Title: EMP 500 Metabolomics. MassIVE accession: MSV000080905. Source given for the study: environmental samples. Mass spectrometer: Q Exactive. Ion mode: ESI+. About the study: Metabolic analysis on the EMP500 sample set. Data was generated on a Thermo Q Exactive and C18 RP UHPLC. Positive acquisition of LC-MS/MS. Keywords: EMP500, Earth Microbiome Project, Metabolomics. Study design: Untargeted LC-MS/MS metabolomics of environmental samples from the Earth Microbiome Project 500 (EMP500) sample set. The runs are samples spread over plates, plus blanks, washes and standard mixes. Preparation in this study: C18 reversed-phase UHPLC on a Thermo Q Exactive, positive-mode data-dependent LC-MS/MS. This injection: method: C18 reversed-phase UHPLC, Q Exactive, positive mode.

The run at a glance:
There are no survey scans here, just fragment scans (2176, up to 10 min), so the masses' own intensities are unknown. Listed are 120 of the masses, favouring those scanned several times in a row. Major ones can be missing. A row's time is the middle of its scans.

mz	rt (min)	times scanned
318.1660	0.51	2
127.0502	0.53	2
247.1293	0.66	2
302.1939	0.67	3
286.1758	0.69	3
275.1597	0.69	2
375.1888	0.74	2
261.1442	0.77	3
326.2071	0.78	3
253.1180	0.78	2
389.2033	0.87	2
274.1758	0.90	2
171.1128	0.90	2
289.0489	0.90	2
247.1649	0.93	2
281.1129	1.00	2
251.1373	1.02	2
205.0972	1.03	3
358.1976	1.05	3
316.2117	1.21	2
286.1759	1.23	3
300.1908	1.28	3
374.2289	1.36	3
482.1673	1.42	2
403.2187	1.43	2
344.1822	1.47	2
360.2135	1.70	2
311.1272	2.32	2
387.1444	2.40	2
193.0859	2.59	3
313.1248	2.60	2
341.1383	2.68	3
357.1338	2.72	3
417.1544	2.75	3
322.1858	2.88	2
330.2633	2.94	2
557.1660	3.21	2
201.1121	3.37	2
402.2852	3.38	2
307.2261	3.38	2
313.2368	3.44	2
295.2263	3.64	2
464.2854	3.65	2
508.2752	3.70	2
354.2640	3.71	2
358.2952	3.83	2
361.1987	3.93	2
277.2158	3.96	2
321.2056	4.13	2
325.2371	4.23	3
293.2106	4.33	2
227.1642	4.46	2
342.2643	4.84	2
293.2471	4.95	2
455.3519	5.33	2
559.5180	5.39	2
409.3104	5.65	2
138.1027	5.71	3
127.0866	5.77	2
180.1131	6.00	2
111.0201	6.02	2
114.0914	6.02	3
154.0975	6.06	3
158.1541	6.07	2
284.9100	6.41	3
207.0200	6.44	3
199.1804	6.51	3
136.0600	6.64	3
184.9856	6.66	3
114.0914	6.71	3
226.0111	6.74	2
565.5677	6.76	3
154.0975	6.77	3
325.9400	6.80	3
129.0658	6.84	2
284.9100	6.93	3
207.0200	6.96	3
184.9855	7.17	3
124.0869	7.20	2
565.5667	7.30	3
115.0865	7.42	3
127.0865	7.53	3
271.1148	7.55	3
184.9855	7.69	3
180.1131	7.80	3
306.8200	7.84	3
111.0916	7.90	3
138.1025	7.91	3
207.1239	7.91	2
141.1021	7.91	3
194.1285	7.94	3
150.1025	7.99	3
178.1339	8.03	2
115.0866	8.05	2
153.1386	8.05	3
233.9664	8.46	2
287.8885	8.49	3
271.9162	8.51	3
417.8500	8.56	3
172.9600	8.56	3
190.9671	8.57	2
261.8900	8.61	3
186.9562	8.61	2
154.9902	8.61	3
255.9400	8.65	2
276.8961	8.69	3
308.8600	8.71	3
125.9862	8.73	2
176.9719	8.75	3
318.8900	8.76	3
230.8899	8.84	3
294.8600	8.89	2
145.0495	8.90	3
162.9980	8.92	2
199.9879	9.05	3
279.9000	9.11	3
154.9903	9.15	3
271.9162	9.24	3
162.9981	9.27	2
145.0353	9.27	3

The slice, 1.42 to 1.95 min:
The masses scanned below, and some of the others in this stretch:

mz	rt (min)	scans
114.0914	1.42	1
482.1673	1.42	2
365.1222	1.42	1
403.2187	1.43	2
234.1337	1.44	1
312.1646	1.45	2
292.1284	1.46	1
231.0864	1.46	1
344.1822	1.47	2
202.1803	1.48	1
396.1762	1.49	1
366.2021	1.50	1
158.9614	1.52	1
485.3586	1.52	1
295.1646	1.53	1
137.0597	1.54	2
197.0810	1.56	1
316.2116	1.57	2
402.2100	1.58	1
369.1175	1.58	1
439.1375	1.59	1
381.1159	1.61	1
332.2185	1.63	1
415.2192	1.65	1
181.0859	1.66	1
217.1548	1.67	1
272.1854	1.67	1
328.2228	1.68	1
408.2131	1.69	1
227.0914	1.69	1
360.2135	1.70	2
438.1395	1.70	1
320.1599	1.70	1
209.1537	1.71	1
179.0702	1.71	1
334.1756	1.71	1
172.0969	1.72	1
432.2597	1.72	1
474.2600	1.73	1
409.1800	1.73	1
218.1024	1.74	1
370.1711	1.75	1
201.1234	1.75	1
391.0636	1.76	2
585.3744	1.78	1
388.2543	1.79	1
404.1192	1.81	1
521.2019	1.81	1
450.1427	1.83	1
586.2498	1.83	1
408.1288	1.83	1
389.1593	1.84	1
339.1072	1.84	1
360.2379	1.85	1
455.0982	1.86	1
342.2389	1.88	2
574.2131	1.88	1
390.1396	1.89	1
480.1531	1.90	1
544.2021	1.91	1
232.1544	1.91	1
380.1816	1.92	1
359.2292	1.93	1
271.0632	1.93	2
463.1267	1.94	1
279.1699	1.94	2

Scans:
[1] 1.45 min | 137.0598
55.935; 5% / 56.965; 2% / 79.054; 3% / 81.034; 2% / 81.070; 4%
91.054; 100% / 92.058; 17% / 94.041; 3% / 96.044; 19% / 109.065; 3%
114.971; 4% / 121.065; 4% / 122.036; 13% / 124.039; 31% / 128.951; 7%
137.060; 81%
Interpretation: Likely formula C8H8O2 ([M+H]+, ion C8H9O2+). (p = 0.71).
Peaks: m/z 81.070 C6H9+; m/z 91.054 C7H7+; m/z 122.036 C7H6O2+•; m/z 137.060 C8H9O2+ (precursor)

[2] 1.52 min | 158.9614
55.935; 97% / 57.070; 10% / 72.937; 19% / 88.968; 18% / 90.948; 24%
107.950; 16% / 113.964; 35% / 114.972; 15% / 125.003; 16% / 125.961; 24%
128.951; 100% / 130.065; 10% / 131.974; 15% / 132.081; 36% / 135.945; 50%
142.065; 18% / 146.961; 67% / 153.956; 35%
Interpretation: Likely salt cluster ion. (p = 0.80)

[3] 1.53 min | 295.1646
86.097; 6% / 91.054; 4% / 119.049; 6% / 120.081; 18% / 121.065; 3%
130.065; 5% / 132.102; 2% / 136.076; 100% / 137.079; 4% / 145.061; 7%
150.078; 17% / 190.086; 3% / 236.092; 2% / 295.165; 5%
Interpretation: Level 3: C15H22N2O4 | [M+H]+ | H-Tyr-Leu-OH or isomer | CC(C)CC(NC(=O)C(N)Cc1ccc(O)cc1)C(=O)O Could also be H-Tyr-Ile-OH (CCC(C)C(NC(=O)C(N)Cc1ccc(O)cc1)C(=O)O). Compound class: Organic acids and derivatives / Carboxylic acids and derivatives.
Peaks: m/z 86.097 C5H12N+; m/z 91.054 C7H7+; m/z 119.049 C8H7O+; m/z 120.081 C8H10N+; m/z 121.065 C8H9O+; m/z 132.102 C6H14NO2+; m/z 136.076 C8H10NO+; m/z 295.165 C15H23N2O4+ (precursor)

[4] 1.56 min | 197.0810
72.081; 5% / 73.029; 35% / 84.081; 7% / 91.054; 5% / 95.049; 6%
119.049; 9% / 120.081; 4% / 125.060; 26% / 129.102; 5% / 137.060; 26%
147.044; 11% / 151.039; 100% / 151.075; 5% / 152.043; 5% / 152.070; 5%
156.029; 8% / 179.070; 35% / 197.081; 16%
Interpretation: Ion formula C10H13O4+; adduct and structure open. (p = 1.00). Likely class: Organooxygen compounds.
Peaks: m/z 73.029 C3H5O2+; m/z 91.054 C7H7+; m/z 95.049 C6H7O+; m/z 119.049 C8H7O+; m/z 125.060 C7H9O2+; m/z 137.060 C8H9O2+; m/z 147.044 C9H7O2+; m/z 151.039 C8H7O3+; m/z 151.075 C9H11O2+; m/z 179.070 C10H11O3+; m/z 197.081 C10H13O4+ (precursor)

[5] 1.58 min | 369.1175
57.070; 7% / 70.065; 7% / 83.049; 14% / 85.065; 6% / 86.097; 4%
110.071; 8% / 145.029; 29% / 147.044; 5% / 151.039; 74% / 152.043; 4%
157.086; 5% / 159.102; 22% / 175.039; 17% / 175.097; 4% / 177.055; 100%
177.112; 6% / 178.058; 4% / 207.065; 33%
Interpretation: [M+H]+ of C17H20O9: 3-O-Feruloylquinic acid, COc1cc(C=CC(=O)OC2CC(O)(C(=O)O)CC(O)C2O)ccc1O, or an isomer much like it. (p = 0.90).
Chance of each structure for C17H20O9 [M+H]+: 3-O-Feruloylquinic acid, COc1cc(C=CC(=O)OC2CC(O)(C(=O)O)CC(O)C2O)ccc1O (0.48); 4-Feruloylquinic acid, COc1cc(C=CC(=O)OC2C(O)CC(O)(C(=O)O)CC2O)ccc1O (0.09); Methyl chlorogenate, COC(=O)C1(O)CC(O)C(O)C(OC(=O)C=Cc2ccc(O)c(O)c2)C1 (0.05); something else (0.38)
Peaks: m/z 57.070 C4H9+; m/z 83.049 C5H7O+; m/z 85.065 C5H9O+; m/z 145.029 C9H5O2+; m/z 147.044 C9H7O2+; m/z 151.039 C8H7O3+; m/z 157.086 C8H13O3+; m/z 159.102 C8H15O3+; m/z 175.039 C10H7O3+; m/z 175.097 C8H15O4+; m/z 177.055 C10H9O3+; m/z 207.065 C11H11O4+

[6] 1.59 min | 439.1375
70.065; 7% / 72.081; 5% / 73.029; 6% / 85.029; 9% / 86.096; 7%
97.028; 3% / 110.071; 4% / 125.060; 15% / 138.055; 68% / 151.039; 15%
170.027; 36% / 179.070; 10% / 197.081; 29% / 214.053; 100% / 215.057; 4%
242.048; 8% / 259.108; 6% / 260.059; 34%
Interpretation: By mass alone: 125.060 C7H9O2+, 86.096 C5H12N+, 85.029 C4H5O2+, 73.029 C3H5O2+, 70.065 C4H8N+. Ranked ion formulas (unconfirmed): C16H27N2O10S+, score 0.29.

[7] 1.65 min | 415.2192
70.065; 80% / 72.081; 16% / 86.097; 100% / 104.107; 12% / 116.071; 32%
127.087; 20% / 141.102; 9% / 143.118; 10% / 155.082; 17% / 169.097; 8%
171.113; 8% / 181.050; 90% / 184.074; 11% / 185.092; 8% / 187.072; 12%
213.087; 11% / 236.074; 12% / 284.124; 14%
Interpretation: Likely formula C18H30N4O7 ([M+H]+, ion C18H31N4O7+). This scan alone may not settle the call. (p = 0.90).
Peaks: m/z 70.065 C4H8N+; m/z 72.081 C4H10N+; m/z 86.097 C5H12N+; m/z 104.107 C5H14NO+; m/z 116.071 C5H10NO2+; m/z 127.087 C6H11N2O+; m/z 141.102 C7H13N2O+; m/z 143.118 C7H15N2O+; m/z 155.082 C7H11N2O2+; m/z 169.097 C8H13N2O2+; m/z 171.113 C8H15N2O2+; m/z 181.050 C9H9O4+; m/z 185.092 C8H13N2O3+; m/z 187.072 C7H11N2O4+; m/z 213.087 C9H13N2O4+; m/z 284.124 C12H18N3O5+

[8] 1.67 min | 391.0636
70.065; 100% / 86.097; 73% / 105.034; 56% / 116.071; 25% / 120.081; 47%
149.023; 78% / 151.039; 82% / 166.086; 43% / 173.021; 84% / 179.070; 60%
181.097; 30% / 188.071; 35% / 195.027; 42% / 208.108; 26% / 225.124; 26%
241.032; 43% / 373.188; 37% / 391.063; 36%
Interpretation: By mass alone: 120.081 C8H10N+, 116.071 C5H10NO2+, 86.097 C5H12N+, 70.065 C4H8N+.

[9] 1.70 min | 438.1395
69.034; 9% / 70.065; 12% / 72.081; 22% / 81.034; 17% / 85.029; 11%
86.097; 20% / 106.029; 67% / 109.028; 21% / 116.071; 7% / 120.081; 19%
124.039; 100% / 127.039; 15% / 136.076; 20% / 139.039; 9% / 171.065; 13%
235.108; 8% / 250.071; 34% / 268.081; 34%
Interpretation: Likely formula C20H23NO10 ([M+H]+, ion C20H24NO10+). (p = 0.78). Likely class: Organooxygen compounds.
Peaks: m/z 69.034 C4H5O+; m/z 70.065 C4H8N+; m/z 72.081 C4H10N+; m/z 81.034 C5H5O+; m/z 85.029 C4H5O2+; m/z 86.097 C5H12N+; m/z 106.029 C6H4NO+; m/z 109.028 C6H5O2+; m/z 116.071 C5H10NO2+; m/z 120.081 C8H10N+; m/z 124.039 C6H6NO2+; m/z 127.039 C6H7O3+; m/z 136.076 C8H10NO+; m/z 139.039 C7H7O3+; m/z 171.065 C8H11O4+; m/z 250.071 C12H12NO5+; m/z 268.081 C12H14NO6+

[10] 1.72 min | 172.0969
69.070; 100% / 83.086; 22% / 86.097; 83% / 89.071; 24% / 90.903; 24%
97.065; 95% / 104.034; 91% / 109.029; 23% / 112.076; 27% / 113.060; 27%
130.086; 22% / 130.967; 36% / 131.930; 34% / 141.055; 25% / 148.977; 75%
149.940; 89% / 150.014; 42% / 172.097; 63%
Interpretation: Best ion formula, uncertain: C8H14NO3+. Possibly formed in the source. (p = 0.76).
Peaks: m/z 69.070 C5H9+; m/z 83.086 C6H11+; m/z 86.097 C5H12N+; m/z 97.065 C6H9O+; m/z 104.034 C3H6NO3+; m/z 109.029 C6H5O2+; m/z 112.076 C6H10NO+; m/z 113.060 C6H9O2+; m/z 130.086 C6H12NO2+; m/z 141.055 C7H9O3+; m/z 172.097 C8H14NO3+ (precursor)

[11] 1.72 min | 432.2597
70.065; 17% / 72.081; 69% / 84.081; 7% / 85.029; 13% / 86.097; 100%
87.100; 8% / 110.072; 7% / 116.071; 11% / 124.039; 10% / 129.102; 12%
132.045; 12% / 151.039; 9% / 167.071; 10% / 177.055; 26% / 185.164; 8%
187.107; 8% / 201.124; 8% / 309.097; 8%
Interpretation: Best ion formula, uncertain: C21H38NO8+. This scan alone may not settle the call. (p = 0.74).
Peaks: m/z 85.029 C4H5O2+; m/z 151.039 C8H7O3+; m/z 167.071 C9H11O3+; m/z 177.055 C10H9O3+

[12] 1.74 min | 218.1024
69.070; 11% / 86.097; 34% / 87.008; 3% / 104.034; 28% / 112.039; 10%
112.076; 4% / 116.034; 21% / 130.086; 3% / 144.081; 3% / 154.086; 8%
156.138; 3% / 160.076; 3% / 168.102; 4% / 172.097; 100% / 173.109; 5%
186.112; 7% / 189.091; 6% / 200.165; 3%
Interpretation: Likely formula C9H15NO5 ([M+H]+, ion C9H16NO5+). (p = 0.96). Likely class: Carboxylic acids and derivatives.
Chance of each structure for C9H15NO5 [M+H]+: 2-[(2-carboxyacetyl)amino]-4-methylpentanoic acid, CC(C)CC(NC(=O)CC(=O)O)C(=O)O (in silico) (0.20); something else (0.80)
Peaks: m/z 69.070 C5H9+; m/z 86.097 C5H12N+; m/z 104.034 C3H6NO3+; m/z 112.039 C5H6NO2+; m/z 116.034 C4H6NO3+; m/z 154.086 C8H12NO2+; m/z 172.097 C8H14NO3+

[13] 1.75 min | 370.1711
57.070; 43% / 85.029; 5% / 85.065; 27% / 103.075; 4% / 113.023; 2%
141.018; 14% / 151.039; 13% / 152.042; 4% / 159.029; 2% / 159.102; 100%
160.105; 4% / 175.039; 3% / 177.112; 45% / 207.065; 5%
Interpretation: Likely formula C14H24O10 ([M+NH4]+, ion C14H28NO10+). (p = 0.98).
Peaks: m/z 57.070 C4H9+; m/z 85.029 C4H5O2+; m/z 85.065 C5H9O+; m/z 141.018 C6H5O4+; m/z 151.039 C8H7O3+; m/z 159.102 C8H15O3+; m/z 177.112 C8H17O4+; m/z 207.065 C11H11O4+

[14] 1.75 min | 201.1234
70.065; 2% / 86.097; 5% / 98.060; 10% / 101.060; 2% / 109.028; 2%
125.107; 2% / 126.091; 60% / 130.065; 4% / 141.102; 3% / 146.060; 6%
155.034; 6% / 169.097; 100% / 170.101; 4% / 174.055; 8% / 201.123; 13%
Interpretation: Likely formula C9H16N2O3 ([M+H]+, ion C9H17N2O3+). (p = 0.80).
Chance of each structure for C9H16N2O3 [M+H]+: methyl N-[3-(2-oxopyrrolidin-1-yl)propyl]carbamate, COC(=O)NCCCN1CCCC1=O (0.43); something else (0.57)
Peaks: m/z 86.097 C5H12N+; m/z 98.060 C5H8NO+; m/z 126.091 C7H12NO+; m/z 130.065 C9H8N+; m/z 169.097 C8H13N2O2+; m/z 201.123 C9H17N2O3+ (precursor)

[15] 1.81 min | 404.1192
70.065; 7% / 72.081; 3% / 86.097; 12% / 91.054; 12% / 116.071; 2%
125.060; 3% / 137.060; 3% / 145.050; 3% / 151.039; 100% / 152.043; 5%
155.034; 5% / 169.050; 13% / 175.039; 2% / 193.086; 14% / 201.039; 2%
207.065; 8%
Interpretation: Precursor ion composition C16H22NO11+; no structure assigned.
Peaks: m/z 91.054 C7H7+; m/z 151.039 C8H7O3+; m/z 155.034 C7H7O4+; m/z 169.050 C8H9O4+; m/z 193.086 C11H13O3+; m/z 207.065 C11H11O4+

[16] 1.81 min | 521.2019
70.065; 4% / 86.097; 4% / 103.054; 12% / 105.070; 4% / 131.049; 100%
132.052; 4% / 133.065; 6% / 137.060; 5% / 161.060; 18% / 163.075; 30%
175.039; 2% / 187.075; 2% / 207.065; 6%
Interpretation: Ion formula C26H33O11+; adduct and structure open. (p = 1.00).
Peaks: m/z 103.054 C8H7+; m/z 131.049 C9H7O+; m/z 133.065 C9H9O+; m/z 137.060 C8H9O2+; m/z 161.060 C10H9O2+; m/z 163.075 C10H11O2+; m/z 207.065 C11H11O4+

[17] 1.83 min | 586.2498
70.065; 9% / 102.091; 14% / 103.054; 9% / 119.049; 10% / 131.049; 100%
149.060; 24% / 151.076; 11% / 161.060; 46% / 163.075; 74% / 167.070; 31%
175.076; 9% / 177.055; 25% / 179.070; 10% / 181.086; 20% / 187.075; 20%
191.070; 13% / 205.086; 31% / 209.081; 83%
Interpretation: [M+NH4]+ of C27H36O13; a weak lead is COc1cc(C=CCO)ccc1OC(CO)C(OC1OC(CO)C(O)C(O)C1O)c1cc(OC)c(O)c(OC)c1 or something close to it. (p = 0.52).
Chance of each structure for C27H36O13 [M+NH4]+: COc1cc(C=CCO)ccc1OC(CO)C(OC1OC(CO)C(O)C(O)C1O)c1cc(OC)c(O)c(OC)c1 (0.15); COc1cc(C=CCO)ccc1OC(CO)C(O)c1cc(OC)c(OC2OC(CO)C(O)C(O)C2O)c(OC)c1 (0.07); Guaiacylglycerol beta-sinapyl ether 7-O-glucoside, COc1cc(C(OC2OC(CO)C(O)C(O)C2O)C(CO)Oc2c(OC)cc(C=CCO)cc2OC)ccc1O (0.04); Citrusin B, COc1cc(C(O)C(CO)Oc2c(OC)cc(C=CCO)cc2OC)ccc1OC1OC(CO)C(O)C(O)C1O (0.03); something else (0.71)
Peaks: m/z 103.054 C8H7+; m/z 119.049 C8H7O+; m/z 131.049 C9H7O+; m/z 149.060 C9H9O2+; m/z 151.076 C9H11O2+; m/z 161.060 C10H9O2+; m/z 163.075 C10H11O2+; m/z 167.070 C9H11O3+; m/z 175.076 C11H11O2+; m/z 177.055 C10H9O3+; m/z 179.070 C10H11O3+; m/z 181.086 C10H13O3+; m/z 187.075 C12H11O2+; m/z 191.070 C11H11O3+; m/z 205.086 C12H13O3+; m/z 209.081 C11H13O4+

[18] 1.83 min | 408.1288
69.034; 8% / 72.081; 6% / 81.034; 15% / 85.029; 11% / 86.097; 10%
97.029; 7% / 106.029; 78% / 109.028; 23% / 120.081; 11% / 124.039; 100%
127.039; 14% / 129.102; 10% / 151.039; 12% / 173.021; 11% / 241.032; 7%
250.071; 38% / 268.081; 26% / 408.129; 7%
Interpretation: Likely formula C19H21NO9 ([M+H]+, ion C19H22NO9+). (p = 0.96). Likely class: Organooxygen compounds.
Chance of each structure for C19H21NO9 [M+H]+: COc1cc(O)ccc1OC1OC(COC(=O)c2cccnc2)C(O)C(O)C1O (in silico) (0.10); COc1cc(OC2OC(COC(=O)c3cccnc3)C(O)C(O)C2O)ccc1O (in silico) (0.04); something else (0.86)
Peaks: m/z 69.034 C4H5O+; m/z 72.081 C4H10N+; m/z 81.034 C5H5O+; m/z 85.029 C4H5O2+; m/z 86.097 C5H12N+; m/z 97.029 C5H5O2+; m/z 106.029 C6H4NO+; m/z 109.028 C6H5O2+; m/z 120.081 C8H10N+; m/z 124.039 C6H6NO2+; m/z 127.039 C6H7O3+; m/z 151.039 C8H7O3+; m/z 250.071 C12H12NO5+; m/z 268.081 C12H14NO6+; m/z 408.129 C19H22NO9+ (precursor)

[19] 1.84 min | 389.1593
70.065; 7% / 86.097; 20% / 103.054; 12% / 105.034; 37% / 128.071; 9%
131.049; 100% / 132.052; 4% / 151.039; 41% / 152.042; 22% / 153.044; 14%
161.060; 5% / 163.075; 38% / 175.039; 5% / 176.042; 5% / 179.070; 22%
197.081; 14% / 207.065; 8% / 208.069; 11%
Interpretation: By mass alone: 128.071 C6H10NO2+, 103.054 C8H7+, 86.097 C5H12N+, 70.065 C4H8N+.

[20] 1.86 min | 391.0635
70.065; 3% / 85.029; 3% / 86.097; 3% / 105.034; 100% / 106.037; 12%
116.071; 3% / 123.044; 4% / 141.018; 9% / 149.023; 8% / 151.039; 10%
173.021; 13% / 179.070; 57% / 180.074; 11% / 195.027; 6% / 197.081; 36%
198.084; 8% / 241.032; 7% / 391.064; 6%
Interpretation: Best ion formula, uncertain: C16H16NaO10+. Another ion of the same compound would help confirm this. (p = 0.83).
Peaks: m/z 105.034 C7H5O+; m/z 123.044 C7H7O2+; m/z 141.018 C6H5O4+; m/z 149.023 C8H5O3+; m/z 151.039 C8H7O3+; m/z 173.021 C8H6NaO3+; m/z 179.070 C10H11O3+; m/z 195.027 C7H8NaO5+; m/z 197.081 C10H13O4+; m/z 241.032 C8H10NaO7+; m/z 391.064 C16H16NaO10+ (precursor)

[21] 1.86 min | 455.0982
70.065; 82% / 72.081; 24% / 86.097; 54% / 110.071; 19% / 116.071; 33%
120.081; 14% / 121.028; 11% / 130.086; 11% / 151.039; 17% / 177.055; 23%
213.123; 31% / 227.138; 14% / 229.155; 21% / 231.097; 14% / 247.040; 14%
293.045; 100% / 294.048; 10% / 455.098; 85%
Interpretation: Precursor loses C6H10O5 to 293.045. By mass alone: 120.081 C8H10N+, 116.071 C5H10NO2+, 110.071 C5H8N3+, 86.097 C5H12N+, 72.081 C4H10N+, 70.065 C4H8N+.

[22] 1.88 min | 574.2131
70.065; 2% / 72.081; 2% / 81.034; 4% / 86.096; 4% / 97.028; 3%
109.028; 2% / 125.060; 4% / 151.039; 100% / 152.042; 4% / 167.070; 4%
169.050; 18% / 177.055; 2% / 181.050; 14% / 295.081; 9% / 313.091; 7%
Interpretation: Likely formula C25H32O14 ([M+NH4]+, ion C25H36NO14+). (p = 0.99). Likely class: Tannins.
Peaks: m/z 151.039 C8H7O3+; m/z 169.050 C8H9O4+; m/z 181.050 C9H9O4+; m/z 295.081 C14H15O7+; m/z 313.091 C14H17O8+

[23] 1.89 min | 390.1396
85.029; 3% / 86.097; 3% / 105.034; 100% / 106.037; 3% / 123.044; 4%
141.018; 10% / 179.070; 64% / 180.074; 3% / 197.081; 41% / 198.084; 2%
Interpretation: Likely formula C16H20O10 ([M+NH4]+, ion C16H24NO10+). (p = 0.99). Likely class: Organooxygen compounds.
Peaks: m/z 105.034 C7H5O+; m/z 123.044 C7H7O2+; m/z 141.018 C6H5O4+; m/z 179.070 C10H11O3+; m/z 197.081 C10H13O4+

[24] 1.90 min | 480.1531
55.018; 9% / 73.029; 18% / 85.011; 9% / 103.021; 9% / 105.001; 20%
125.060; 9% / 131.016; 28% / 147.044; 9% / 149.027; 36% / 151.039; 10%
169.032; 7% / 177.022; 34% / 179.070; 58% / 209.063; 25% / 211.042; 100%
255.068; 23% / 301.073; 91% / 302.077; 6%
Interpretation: By mass alone: 73.029 C3H5O2+, 55.018 C3H3O+. Ranked ion formulas (unconfirmed): C19H30NO11S+, score 0.32.

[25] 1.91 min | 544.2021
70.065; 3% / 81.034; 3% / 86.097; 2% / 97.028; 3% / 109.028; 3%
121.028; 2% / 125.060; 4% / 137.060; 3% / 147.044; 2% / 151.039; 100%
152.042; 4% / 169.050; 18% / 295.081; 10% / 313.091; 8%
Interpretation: Likely formula C24H30O13 ([M+NH4]+, ion C24H34NO13+). (p = 0.99). Likely class: Tannins.
Chance of each structure for C24H30O13 [M+NH4]+: COc1cc(C(=O)OCC2OC(Oc3ccc(C(O)C(O)CO)cc3OC)C(O)C(O)C2O)ccc1O (in silico) (0.13); COc1cc(C(=O)OCC2OC(OC(CO)C(O)c3ccc(O)c(OC)c3)C(O)C(O)C2O)ccc1O (in silico) (0.08); COc1cc(C(=O)OCC2OC(OCC(O)C(O)c3ccc(O)c(OC)c3)C(O)C(O)C2O)ccc1O (0.05); COc1cc(C(=O)OCC2OC(OC34CC5C6(O)CC3(C)OC(O6)C54CO)C(O)C(O)C2O)ccc1O (0.03); something else (0.71)
Peaks: m/z 151.039 C8H7O3+; m/z 169.050 C8H9O4+; m/z 295.081 C14H15O7+; m/z 313.091 C14H17O8+

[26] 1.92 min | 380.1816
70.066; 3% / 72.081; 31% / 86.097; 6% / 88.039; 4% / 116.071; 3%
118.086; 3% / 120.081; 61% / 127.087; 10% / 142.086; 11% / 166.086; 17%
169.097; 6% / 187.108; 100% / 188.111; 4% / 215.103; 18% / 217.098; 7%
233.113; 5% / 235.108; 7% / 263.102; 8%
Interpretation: Likely Asp-Val-Phe, CC(C)C(NC(=O)C(N)CC(=O)O)C(=O)NC(Cc1ccccc1)C(=O)O or a close isomer (C18H25N3O6, [M+H]+). (p = 0.71). Likely class: Polypeptides.
Peaks: m/z 72.081 C4H10N+; m/z 86.097 C5H12N+; m/z 120.081 C8H10N+; m/z 127.087 C6H11N2O+; m/z 142.086 C7H12NO2+; m/z 166.086 C9H12NO2+; m/z 169.097 C8H13N2O2+; m/z 187.108 C8H15N2O3+; m/z 215.103 C9H15N2O4+; m/z 217.098 C12H13N2O2+; m/z 233.113 C9H17N2O5+; m/z 235.108 C12H15N2O3+; m/z 263.102 C13H15N2O4+

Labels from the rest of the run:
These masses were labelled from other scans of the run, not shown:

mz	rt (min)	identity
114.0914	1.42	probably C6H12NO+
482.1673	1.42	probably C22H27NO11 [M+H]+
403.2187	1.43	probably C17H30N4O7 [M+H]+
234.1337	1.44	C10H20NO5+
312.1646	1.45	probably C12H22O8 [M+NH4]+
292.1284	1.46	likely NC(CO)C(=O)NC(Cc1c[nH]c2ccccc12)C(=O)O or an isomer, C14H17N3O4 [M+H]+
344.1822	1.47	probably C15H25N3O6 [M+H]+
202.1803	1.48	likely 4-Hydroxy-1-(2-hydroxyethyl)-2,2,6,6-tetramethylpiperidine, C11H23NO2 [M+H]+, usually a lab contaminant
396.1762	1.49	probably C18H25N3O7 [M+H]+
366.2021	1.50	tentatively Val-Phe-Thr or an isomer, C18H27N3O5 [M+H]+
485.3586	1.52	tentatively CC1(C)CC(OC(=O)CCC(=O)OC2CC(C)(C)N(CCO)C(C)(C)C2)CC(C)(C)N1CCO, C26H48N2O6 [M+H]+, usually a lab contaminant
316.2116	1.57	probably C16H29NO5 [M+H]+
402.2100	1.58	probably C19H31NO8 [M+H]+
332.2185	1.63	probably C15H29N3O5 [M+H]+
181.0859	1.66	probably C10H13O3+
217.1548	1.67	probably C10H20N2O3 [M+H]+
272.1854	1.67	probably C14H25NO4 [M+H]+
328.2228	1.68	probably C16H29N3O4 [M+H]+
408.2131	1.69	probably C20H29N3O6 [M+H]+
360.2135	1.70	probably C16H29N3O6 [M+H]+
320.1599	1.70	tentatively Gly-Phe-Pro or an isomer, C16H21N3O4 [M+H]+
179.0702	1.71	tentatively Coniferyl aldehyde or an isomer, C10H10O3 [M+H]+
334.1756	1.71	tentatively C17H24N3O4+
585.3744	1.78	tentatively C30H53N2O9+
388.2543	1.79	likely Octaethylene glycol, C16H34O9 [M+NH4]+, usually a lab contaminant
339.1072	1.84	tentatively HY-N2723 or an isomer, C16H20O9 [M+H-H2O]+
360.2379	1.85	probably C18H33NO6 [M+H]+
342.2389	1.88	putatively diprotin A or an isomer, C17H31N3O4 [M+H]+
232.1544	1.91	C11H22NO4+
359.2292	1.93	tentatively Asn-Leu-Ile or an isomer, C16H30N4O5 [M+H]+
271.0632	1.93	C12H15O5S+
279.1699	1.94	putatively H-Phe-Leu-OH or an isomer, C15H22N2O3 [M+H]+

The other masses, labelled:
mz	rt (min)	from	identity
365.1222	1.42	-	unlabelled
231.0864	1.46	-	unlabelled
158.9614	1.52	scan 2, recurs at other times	probably a salt cluster ion (perhaps background, or a peak's tail)
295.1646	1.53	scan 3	tentatively H-Tyr-Leu-OH or an isomer, C15H22N2O4 [M+H]+
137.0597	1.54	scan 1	probably C8H8O2 [M+H]+
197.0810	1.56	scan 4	C10H13O4+
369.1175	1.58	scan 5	3-O-Feruloylquinic acid or an isomer, C17H20O9 [M+H]+
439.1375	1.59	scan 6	unlabelled
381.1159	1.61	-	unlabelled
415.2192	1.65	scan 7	probably C18H30N4O7 [M+H]+
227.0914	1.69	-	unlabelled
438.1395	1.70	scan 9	probably C20H23NO10 [M+H]+
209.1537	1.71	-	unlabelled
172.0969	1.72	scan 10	tentatively C8H14NO3+
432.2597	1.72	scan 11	tentatively C21H38NO8+
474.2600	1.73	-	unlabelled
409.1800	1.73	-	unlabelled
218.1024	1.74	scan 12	probably C9H15NO5 [M+H]+
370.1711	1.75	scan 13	probably C14H24O10 [M+NH4]+
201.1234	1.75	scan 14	probably C9H16N2O3 [M+H]+
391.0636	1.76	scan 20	tentatively C16H16NaO10+
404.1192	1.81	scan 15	C16H22NO11+
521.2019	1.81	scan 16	C26H33O11+
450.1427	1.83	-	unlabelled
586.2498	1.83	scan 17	tentatively COc1cc(C=CCO)ccc1OC(CO)C(OC1OC(CO)C(O)C(O)C1O)c1cc(OC)c(O)c(OC)c1 or an isomer, C27H36O13 [M+NH4]+
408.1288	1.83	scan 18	probably C19H21NO9 [M+H]+
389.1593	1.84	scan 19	unlabelled
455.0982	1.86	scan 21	unlabelled
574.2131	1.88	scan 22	probably C25H32O14 [M+NH4]+
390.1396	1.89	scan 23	probably C16H20O10 [M+NH4]+
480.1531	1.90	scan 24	unlabelled
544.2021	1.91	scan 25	probably C24H30O13 [M+NH4]+
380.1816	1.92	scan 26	likely Asp-Val-Phe or an isomer, C18H25N3O6 [M+H]+
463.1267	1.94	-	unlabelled